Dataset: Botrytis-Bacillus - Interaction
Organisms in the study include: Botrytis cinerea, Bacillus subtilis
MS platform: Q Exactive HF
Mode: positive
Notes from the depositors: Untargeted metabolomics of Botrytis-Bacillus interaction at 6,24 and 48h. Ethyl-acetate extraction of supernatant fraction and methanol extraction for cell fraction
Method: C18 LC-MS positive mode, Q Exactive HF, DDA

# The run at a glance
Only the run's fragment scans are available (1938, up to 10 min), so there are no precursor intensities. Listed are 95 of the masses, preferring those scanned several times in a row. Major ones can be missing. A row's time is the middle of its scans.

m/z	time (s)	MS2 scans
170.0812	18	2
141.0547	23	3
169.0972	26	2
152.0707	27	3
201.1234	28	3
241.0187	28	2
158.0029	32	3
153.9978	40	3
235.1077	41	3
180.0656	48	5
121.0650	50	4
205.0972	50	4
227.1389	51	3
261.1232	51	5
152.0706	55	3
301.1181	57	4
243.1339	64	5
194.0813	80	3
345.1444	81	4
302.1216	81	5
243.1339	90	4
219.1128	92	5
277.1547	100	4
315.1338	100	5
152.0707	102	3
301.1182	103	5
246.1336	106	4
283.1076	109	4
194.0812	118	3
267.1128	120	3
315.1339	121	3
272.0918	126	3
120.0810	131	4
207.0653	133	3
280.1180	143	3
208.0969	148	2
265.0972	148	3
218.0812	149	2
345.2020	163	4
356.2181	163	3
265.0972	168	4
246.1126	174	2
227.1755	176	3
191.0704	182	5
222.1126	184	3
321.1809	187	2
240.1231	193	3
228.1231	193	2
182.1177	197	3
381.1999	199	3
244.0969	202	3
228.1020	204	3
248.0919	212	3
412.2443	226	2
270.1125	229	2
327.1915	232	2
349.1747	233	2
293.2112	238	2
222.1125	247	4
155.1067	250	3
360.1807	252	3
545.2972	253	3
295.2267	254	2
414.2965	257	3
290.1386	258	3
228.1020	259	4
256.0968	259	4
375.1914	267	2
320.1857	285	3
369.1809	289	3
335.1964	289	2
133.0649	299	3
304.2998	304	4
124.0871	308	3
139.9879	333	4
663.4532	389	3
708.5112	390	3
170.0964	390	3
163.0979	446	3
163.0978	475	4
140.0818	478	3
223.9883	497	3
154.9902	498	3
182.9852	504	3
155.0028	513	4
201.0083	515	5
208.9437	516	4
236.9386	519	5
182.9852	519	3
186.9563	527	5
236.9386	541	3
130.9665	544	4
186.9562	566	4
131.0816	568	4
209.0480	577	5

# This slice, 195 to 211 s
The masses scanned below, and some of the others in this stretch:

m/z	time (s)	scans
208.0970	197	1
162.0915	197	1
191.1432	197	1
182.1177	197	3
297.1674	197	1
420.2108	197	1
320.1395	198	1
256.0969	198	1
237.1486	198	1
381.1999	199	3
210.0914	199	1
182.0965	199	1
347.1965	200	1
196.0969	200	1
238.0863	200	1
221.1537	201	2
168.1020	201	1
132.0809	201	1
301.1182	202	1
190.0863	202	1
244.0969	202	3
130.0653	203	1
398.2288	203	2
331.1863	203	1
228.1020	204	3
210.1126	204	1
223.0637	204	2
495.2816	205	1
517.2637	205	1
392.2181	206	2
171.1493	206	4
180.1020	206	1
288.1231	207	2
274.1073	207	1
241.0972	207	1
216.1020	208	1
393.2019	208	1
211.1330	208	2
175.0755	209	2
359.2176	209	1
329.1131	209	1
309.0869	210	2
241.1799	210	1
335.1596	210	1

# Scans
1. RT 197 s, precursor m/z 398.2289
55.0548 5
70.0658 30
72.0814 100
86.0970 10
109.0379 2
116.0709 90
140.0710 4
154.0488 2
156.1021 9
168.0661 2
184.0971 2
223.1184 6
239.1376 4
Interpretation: Likely formula C19H31N3O6 ([M+H]+, ion C19H32N3O6+). Confidence 0.99.
Fragment ions:
- 55.0548 C4H7+
- 70.0658 C4H8N+
- 72.0814 C4H10N+
- 86.0970 C5H12N+
- 116.0709 C5H10NO2+
- 156.1021 C8H14NO2+
- 223.1184 C9H19O6+

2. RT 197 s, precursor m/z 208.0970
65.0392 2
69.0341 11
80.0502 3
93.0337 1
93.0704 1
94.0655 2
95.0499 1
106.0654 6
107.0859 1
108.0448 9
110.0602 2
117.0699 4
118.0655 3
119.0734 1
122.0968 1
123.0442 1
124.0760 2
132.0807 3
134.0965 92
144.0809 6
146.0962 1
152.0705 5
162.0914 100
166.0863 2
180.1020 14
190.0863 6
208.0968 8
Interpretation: Composition C11H14NO3+; not identified further. Confidence 0.99.
Fragment ions:
- 69.0341 C4H5O+
- 106.0654 C7H8N+
- 108.0448 C6H6NO+
- 134.0965 C9H12N+ (C2H2O3 lost)
- 144.0809 C10H10N+ (CH2O2 + H2O lost)
- 152.0705 C8H10NO2+ (C3H4O lost)
- 162.0914 C10H12NO+ (CH2O2 lost)
- 180.1020 C10H14NO2+ (CO lost)
- 190.0863 C11H12NO2+ (H2O lost)
- 208.0968 precursor

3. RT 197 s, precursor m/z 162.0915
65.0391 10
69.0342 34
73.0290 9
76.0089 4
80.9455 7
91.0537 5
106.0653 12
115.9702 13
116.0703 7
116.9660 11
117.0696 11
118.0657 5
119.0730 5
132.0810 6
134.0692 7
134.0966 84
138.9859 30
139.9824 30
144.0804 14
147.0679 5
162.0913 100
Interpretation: Composition C10H12NO+; not identified further. Confidence 0.97.
Ranked candidates for C10H11NO [M+H]+:
- 2-methyl-N-phenylprop-2-enamide, C=C(C)C(=O)Nc1ccccc1 0.10
- not listed 0.90
Fragment ions:
- 65.0391 C5H5+ (C5H7NO lost)
- 69.0342 C4H5O+ (C6H7N lost)
- 91.0537 C7H7+ (C3H5NO lost)
- 106.0653 C7H8N+ (C3H4O lost)
- 117.0696 C9H9+ (CH3NO lost)
- 118.0657 C8H8N+ (C2H4O lost)
- 132.0810 C9H10N+ (CH2O lost)
- 134.0966 C9H12N+ (CO lost)
- 144.0804 C10H10N+ (H2O lost)
- 162.0913 precursor

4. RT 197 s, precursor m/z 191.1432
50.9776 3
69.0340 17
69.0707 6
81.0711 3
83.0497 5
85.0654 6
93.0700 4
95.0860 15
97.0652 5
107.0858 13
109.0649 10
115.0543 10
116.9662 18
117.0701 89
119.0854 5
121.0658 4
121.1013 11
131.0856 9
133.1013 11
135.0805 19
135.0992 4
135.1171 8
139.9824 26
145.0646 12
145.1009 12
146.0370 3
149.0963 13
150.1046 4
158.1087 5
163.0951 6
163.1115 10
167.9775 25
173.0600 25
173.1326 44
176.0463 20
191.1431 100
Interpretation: Composition C13H19O+; not identified further. Confidence 1.00.
Ranked candidates for C13H18O [M+H]+:
- Damascenone, CC=CC(=O)C1=C(C)C=CCC1(C)C 0.14
- 4-[(E)-but-2-enylidene]-3,5,5-trimethylcyclohex-2-en-1-one, CC=CC=C1C(C)=CC(=O)CC1(C)C 0.14
- 4,8,8a-trimethyl-1,4a,5,6-tetrahydronaphthalen-2-one, CC1=CC(=O)CC2(C)C(C)=CCCC12 0.04
- not listed 0.68
Fragment ions:
- 69.0340 C4H5O+
- 69.0707 C5H9+
- 83.0497 C5H7O+
- 85.0654 C5H9O+
- 93.0700 C7H9+ (C6H10O lost)
- 95.0860 C7H11+ (C6H8O lost)
- 97.0652 C6H9O+ (C7H10 lost)
- 107.0858 C8H11+ (C5H8O lost)
- 109.0649 C7H9O+ (C6H10 lost)
- 117.0701 C9H9+ (C4H10O lost)
- 119.0854 C9H11+ (C4H8O lost)
- 121.0658 C8H9O+ (C5H10 lost)
- 121.1013 C9H13+ (C4H6O lost)
- 131.0856 C10H11+ (C3H8O lost)
- 133.1013 C10H13+ (C3H6O lost)
- 135.0805 C9H11O+ (C4H8 lost)
- 135.1171 C10H15+ (C3H4O lost)
- 145.1009 C11H13+ (C2H6O lost)
- 149.0963 C10H13O+ (C3H6 lost)
- 163.1115 C11H15O+ (C2H4 lost)
- 173.1326 C13H17+ (H2O lost)
- 191.1431 precursor

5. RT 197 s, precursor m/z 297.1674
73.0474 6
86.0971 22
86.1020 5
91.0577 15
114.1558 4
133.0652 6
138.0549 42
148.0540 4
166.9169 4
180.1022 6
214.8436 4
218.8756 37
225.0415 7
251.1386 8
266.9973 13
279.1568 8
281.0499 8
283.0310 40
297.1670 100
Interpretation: Losses from the precursor: H2O to 279.1568.

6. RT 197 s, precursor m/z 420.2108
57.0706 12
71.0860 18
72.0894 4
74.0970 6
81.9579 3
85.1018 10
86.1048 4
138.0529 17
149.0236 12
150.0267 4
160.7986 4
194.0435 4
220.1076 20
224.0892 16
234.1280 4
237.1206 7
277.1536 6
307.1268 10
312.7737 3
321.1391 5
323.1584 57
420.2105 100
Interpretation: Likely formula C19H31N3O6 ([M+Na]+, ion C19H31N3NaO6+). Confidence 0.97.
Fragment ions:
- 57.0706 C4H9+
- 71.0860 C5H11+
- 74.0970 C4H12N+
- 85.1018 C6H13+
- 138.0529 C5H9NNaO2+
- 149.0236 C8H5O3+
- 194.0435 C7H9NNaO4+
- 224.0892 C9H15NNaO4+
- 234.1280 C17H16N+
- 237.1206 C10H18N2NaO3+
- 277.1536 C13H22N2NaO3+
- 307.1268 C13H20N2NaO5+
- 323.1584 C14H24N2NaO5+ (C5H7NO lost)
- 420.2105 precursor

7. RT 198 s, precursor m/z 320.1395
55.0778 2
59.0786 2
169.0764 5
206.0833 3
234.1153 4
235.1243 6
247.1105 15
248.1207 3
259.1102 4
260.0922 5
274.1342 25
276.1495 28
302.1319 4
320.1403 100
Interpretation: Likely formula C19H17N3O2 ([M+H]+, ion C19H18N3O2+). Confidence 0.71.
Fragment ions:
- 169.0764 C11H9N2+
- 206.0833 C14H10N2+•
- 234.1153 C16H14N2+•
- 235.1243 C16H15N2+ (C3H3NO2 lost)
- 247.1105 C16H13N3+•
- 248.1207 C18H16O+•
- 259.1102 C17H13N3+•
- 274.1342 C18H16N3+ (CH2O2 lost)
- 276.1495 C18H18N3+ (CO2 lost)
- 320.1403 precursor

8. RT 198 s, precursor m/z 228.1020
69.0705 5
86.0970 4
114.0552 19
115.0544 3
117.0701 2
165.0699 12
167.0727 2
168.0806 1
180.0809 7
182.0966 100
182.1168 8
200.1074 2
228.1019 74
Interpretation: Composition C14H14NO2+; not identified further. Confidence 1.00.
Fragment ions:
- 69.0705 C5H9+
- 114.0552 C5H8NO2+
- 165.0699 C13H9+ (CH5NO2 lost)
- 180.0809 C13H10N+ (CH4O2 lost)
- 182.0966 C13H12N+ (CH2O2 lost)
- 228.1019 precursor

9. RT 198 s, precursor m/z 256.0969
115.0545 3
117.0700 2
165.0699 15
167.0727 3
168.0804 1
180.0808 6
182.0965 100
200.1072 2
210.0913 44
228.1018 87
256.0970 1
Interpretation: Likely formula C15H13NO3 ([M+H]+, ion C15H14NO3+). Confidence 0.80.
Ranked candidates for C15H13NO3 [M+H]+:
- O=Cc1ccc2n1C(Cc1ccccc1)C(=O)OC2 0.31
- not listed 0.69
Fragment ions:
- 165.0699 C13H9+ (C2H5NO3 lost)
- 180.0808 C13H10N+ (C2H4O3 lost)
- 182.0965 C13H12N+ (C2H2O3 lost)
- 210.0913 C14H12NO+ (CH2O2 lost)
- 228.1018 C14H14NO2+ (CO lost)
- 256.0970 precursor

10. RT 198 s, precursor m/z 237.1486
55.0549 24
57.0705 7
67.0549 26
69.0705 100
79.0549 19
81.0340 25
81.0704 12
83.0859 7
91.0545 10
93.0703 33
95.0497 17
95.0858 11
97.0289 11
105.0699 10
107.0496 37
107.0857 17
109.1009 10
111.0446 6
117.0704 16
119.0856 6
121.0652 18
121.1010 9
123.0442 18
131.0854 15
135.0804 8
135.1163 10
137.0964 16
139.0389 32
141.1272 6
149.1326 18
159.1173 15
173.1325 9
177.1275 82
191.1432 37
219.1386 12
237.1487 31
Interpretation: Composition C14H21O3+; not identified further. Confidence 1.00.
Fragment ions:
- 55.0549 C4H7+
- 57.0705 C4H9+
- 67.0549 C5H7+
- 69.0705 C5H9+
- 79.0549 C6H7+
- 81.0340 C5H5O+
- 81.0704 C6H9+
- 83.0859 C6H11+
- 91.0545 C7H7+
- 93.0703 C7H9+
- 95.0497 C6H7O+
- 95.0858 C7H11+
- 97.0289 C5H5O2+
- 105.0699 C8H9+
- 107.0496 C7H7O+
- 107.0857 C8H11+
- 109.1009 C8H13+
- 111.0446 C6H7O2+
- 117.0704 C9H9+
- 119.0856 C9H11+
- 121.0652 C8H9O+
- 121.1010 C9H13+
- 123.0442 C7H7O2+
- 131.0854 C10H11+
- 135.0804 C9H11O+
- 135.1163 C10H15+
- 137.0964 C9H13O+
- 139.0389 C7H7O3+ (C7H14 lost)
- 141.1272 C9H17O+ (C5H4O2 lost)
- 149.1326 C11H17+ (C3H4O3 lost)
- 159.1173 C12H15+ (C2H6O3 lost)
- 173.1325 C13H17+ (CH2O2 + H2O lost)
- 177.1275 C12H17O+ (C2H4O2 lost)
- 191.1432 C13H19O+ (CH2O2 lost)
- 219.1386 C14H19O2+ (H2O lost)
- 237.1487 precursor

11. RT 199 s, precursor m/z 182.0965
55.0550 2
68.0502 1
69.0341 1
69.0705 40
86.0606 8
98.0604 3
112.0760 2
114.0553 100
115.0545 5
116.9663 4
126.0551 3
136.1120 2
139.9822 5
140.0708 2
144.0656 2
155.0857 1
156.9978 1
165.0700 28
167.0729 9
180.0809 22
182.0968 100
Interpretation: Composition C13H12N+; not identified further.

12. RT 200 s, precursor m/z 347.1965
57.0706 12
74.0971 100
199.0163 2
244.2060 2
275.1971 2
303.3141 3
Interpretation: Likely formula C19H26N2O4 ([M+H]+, ion C19H27N2O4+). A better scan would help confirm this. Confidence 0.81.
Fragment ions:
- 57.0706 C4H9+
- 74.0971 C4H12N+

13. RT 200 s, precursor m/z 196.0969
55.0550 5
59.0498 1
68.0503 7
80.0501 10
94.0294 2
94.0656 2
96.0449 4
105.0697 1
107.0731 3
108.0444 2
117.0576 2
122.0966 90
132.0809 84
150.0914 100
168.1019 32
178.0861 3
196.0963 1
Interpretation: Tentatively 2-(2-formylpyrrol-1-yl)-3-methylbutanoic acid, CC(C)C(C(=O)O)n1cccc1C=O (C10H13NO3, [M+H]+). Confidence 0.56.
Ranked candidates for C10H13NO3 [M+H]+:
- 2-(2-formylpyrrol-1-yl)-3-methylbutanoic acid, CC(C)C(C(=O)O)n1cccc1C=O 0.56
- 5-formyl-4-(2-methylpropyl)-1H-pyrrole-3-carboxylic acid, CC(C)Cc1c(C(=O)O)c[nH]c1C=O 0.04
- 3-tert-butyl-4-formyl-1H-pyrrole-2-carboxylic acid, CC(C)(C)c1c(C=O)c[nH]c1C(=O)O 0.03
- not listed 0.37
Fragment ions:
- 55.0550 C4H7+
- 68.0503 C4H6N+
- 80.0501 C5H6N+
- 122.0966 C8H12N+ (C2H2O3 lost)
- 132.0809 C9H10N+ (CH2O2 + H2O lost)
- 150.0914 C9H12NO+ (CH2O2 lost)
- 168.1019 C9H14NO2+ (CO lost)
- 196.0963 precursor

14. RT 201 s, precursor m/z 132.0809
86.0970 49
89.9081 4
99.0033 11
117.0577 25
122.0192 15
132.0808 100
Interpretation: Composition C9H10N+; not identified further. Possibly formed in the source.

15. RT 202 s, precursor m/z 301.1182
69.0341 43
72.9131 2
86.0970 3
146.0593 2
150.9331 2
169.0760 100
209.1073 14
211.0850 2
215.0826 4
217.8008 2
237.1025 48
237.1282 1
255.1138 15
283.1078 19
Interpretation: Likely formula C16H16N2O4 ([M+H]+, ion C16H17N2O4+). Confidence 0.92.
Fragment ions:
- 69.0341 C4H5O+
- 169.0760 C11H9N2+
- 209.1073 C14H13N2+ (C2H4O4 lost)
- 237.1025 C15H13N2O+ (CH2O2 + H2O lost)
- 255.1138 C15H15N2O2+ (CH2O2 lost)
- 283.1078 C16H15N2O3+ (H2O lost)

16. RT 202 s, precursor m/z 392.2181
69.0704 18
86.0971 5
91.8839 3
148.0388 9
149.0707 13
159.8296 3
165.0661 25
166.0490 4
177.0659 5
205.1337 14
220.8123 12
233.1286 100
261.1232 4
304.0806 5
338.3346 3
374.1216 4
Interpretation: Tentative composition C20H30N3O5+. Confidence 0.77.
Fragment ions:
- 69.0704 C5H9+
- 86.0971 C5H12N+
- 148.0388 C8H6NO2+
- 149.0707 C8H9N2O+
- 165.0661 C8H9N2O2+
- 177.0659 C9H9N2O2+
- 205.1337 C12H17N2O+
- 233.1286 C13H17N2O2+

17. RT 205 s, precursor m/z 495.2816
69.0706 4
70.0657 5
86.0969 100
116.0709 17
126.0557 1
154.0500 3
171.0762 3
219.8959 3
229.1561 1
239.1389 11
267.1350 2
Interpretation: Tentative composition C24H39N4O7+. Confidence 0.77.
Fragment ions:
- 69.0706 C5H9+
- 70.0657 C4H8N+
- 86.0969 C5H12N+
- 116.0709 C5H10NO2+
- 239.1389 C12H19N2O3+

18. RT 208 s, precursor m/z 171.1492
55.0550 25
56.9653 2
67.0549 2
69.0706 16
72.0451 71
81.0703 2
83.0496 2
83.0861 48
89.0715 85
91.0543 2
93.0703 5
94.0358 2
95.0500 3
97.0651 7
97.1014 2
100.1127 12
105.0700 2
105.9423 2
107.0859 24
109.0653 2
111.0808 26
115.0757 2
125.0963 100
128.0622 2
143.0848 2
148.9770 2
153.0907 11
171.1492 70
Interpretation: Likely formula C9H18N2O ([M+H]+, ion C9H19N2O+). A better scan would help confirm this. Confidence 0.75.
Ranked candidates for C9H18N2O [M+H]+:
- 3-Cyclohexyl-1,1-dimethylurea, CN(C)C(=O)NC1CCCCC1 0.15
- 1-Cyclohexyl-3-ethylurea, CCNC(=O)NC1CCCCC1 0.04
- not listed 0.81
Fragment ions:
- 55.0550 C4H7+
- 69.0706 C5H9+
- 72.0451 C3H6NO+ (C6H13N lost)
- 83.0861 C6H11+ (C3H8N2O lost)
- 89.0715 C3H9N2O+ (C6H10 lost)
- 93.0703 C7H9+
- 97.0651 C6H9O+ (C3H10N2 lost)
- 100.1127 C6H14N+ (C3H5NO lost)
- 107.0859 C8H11+
- 111.0808 C7H11O+ (C2H8N2 lost)
- 125.0963 C8H13O+ (CH6N2 lost)
- 171.1492 precursor

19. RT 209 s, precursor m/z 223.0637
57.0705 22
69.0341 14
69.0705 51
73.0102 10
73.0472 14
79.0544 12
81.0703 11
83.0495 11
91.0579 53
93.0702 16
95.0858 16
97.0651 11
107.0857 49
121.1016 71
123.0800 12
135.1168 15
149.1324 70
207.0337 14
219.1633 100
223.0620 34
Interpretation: Likely siloxane background ion. A better scan would help confirm this. Confidence 0.93.

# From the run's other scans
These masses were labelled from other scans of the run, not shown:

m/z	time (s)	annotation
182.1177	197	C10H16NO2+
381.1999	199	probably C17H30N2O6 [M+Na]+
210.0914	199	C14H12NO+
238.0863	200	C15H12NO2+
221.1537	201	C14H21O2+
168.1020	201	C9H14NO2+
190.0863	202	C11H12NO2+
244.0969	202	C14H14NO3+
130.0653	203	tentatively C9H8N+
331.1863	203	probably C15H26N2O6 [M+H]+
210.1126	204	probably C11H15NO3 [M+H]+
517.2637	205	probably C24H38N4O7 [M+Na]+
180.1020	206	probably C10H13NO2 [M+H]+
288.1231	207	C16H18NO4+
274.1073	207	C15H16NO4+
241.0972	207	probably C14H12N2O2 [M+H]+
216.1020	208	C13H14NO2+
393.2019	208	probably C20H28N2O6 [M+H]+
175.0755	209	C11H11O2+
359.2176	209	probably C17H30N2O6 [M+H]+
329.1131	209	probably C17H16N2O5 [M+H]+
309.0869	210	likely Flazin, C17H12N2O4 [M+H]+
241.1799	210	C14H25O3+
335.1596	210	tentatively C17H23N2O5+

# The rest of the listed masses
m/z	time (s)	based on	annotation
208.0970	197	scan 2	C11H14NO3+
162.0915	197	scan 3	C10H12NO+
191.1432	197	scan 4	C13H19O+
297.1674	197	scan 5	not assigned
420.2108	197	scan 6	probably C19H31N3O6 [M+Na]+
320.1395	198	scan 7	probably C19H17N3O2 [M+H]+
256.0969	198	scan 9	probably C15H13NO3 [M+H]+
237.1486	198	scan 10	C14H21O3+
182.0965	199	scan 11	probably C13H12N+
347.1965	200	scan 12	probably C19H26N2O4 [M+H]+
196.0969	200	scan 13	tentatively 2-(2-formylpyrrol-1-yl)-3-methylbutanoic acid, C10H13NO3 [M+H]+
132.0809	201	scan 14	probably C9H10N+
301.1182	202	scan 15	probably C16H16N2O4 [M+H]+
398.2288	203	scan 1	probably C19H31N3O6 [M+H]+
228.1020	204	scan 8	C14H14NO2+
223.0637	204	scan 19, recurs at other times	probably a siloxane background ion (perhaps background, or a peak's tail)
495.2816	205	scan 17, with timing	probably [M+H]+ of the molecule that gives 517.2637 (C24H38N4O7)
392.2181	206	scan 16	tentatively C20H30N3O5+
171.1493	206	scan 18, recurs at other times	probably C9H18N2O [M+H]+ (perhaps background, or a peak's tail)
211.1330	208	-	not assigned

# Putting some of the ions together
- At 205 s, 2 masses probably come from one molecule, C24H38N4O7: 517.2637 [M+Na]+ and 495.2816 [M+H]+.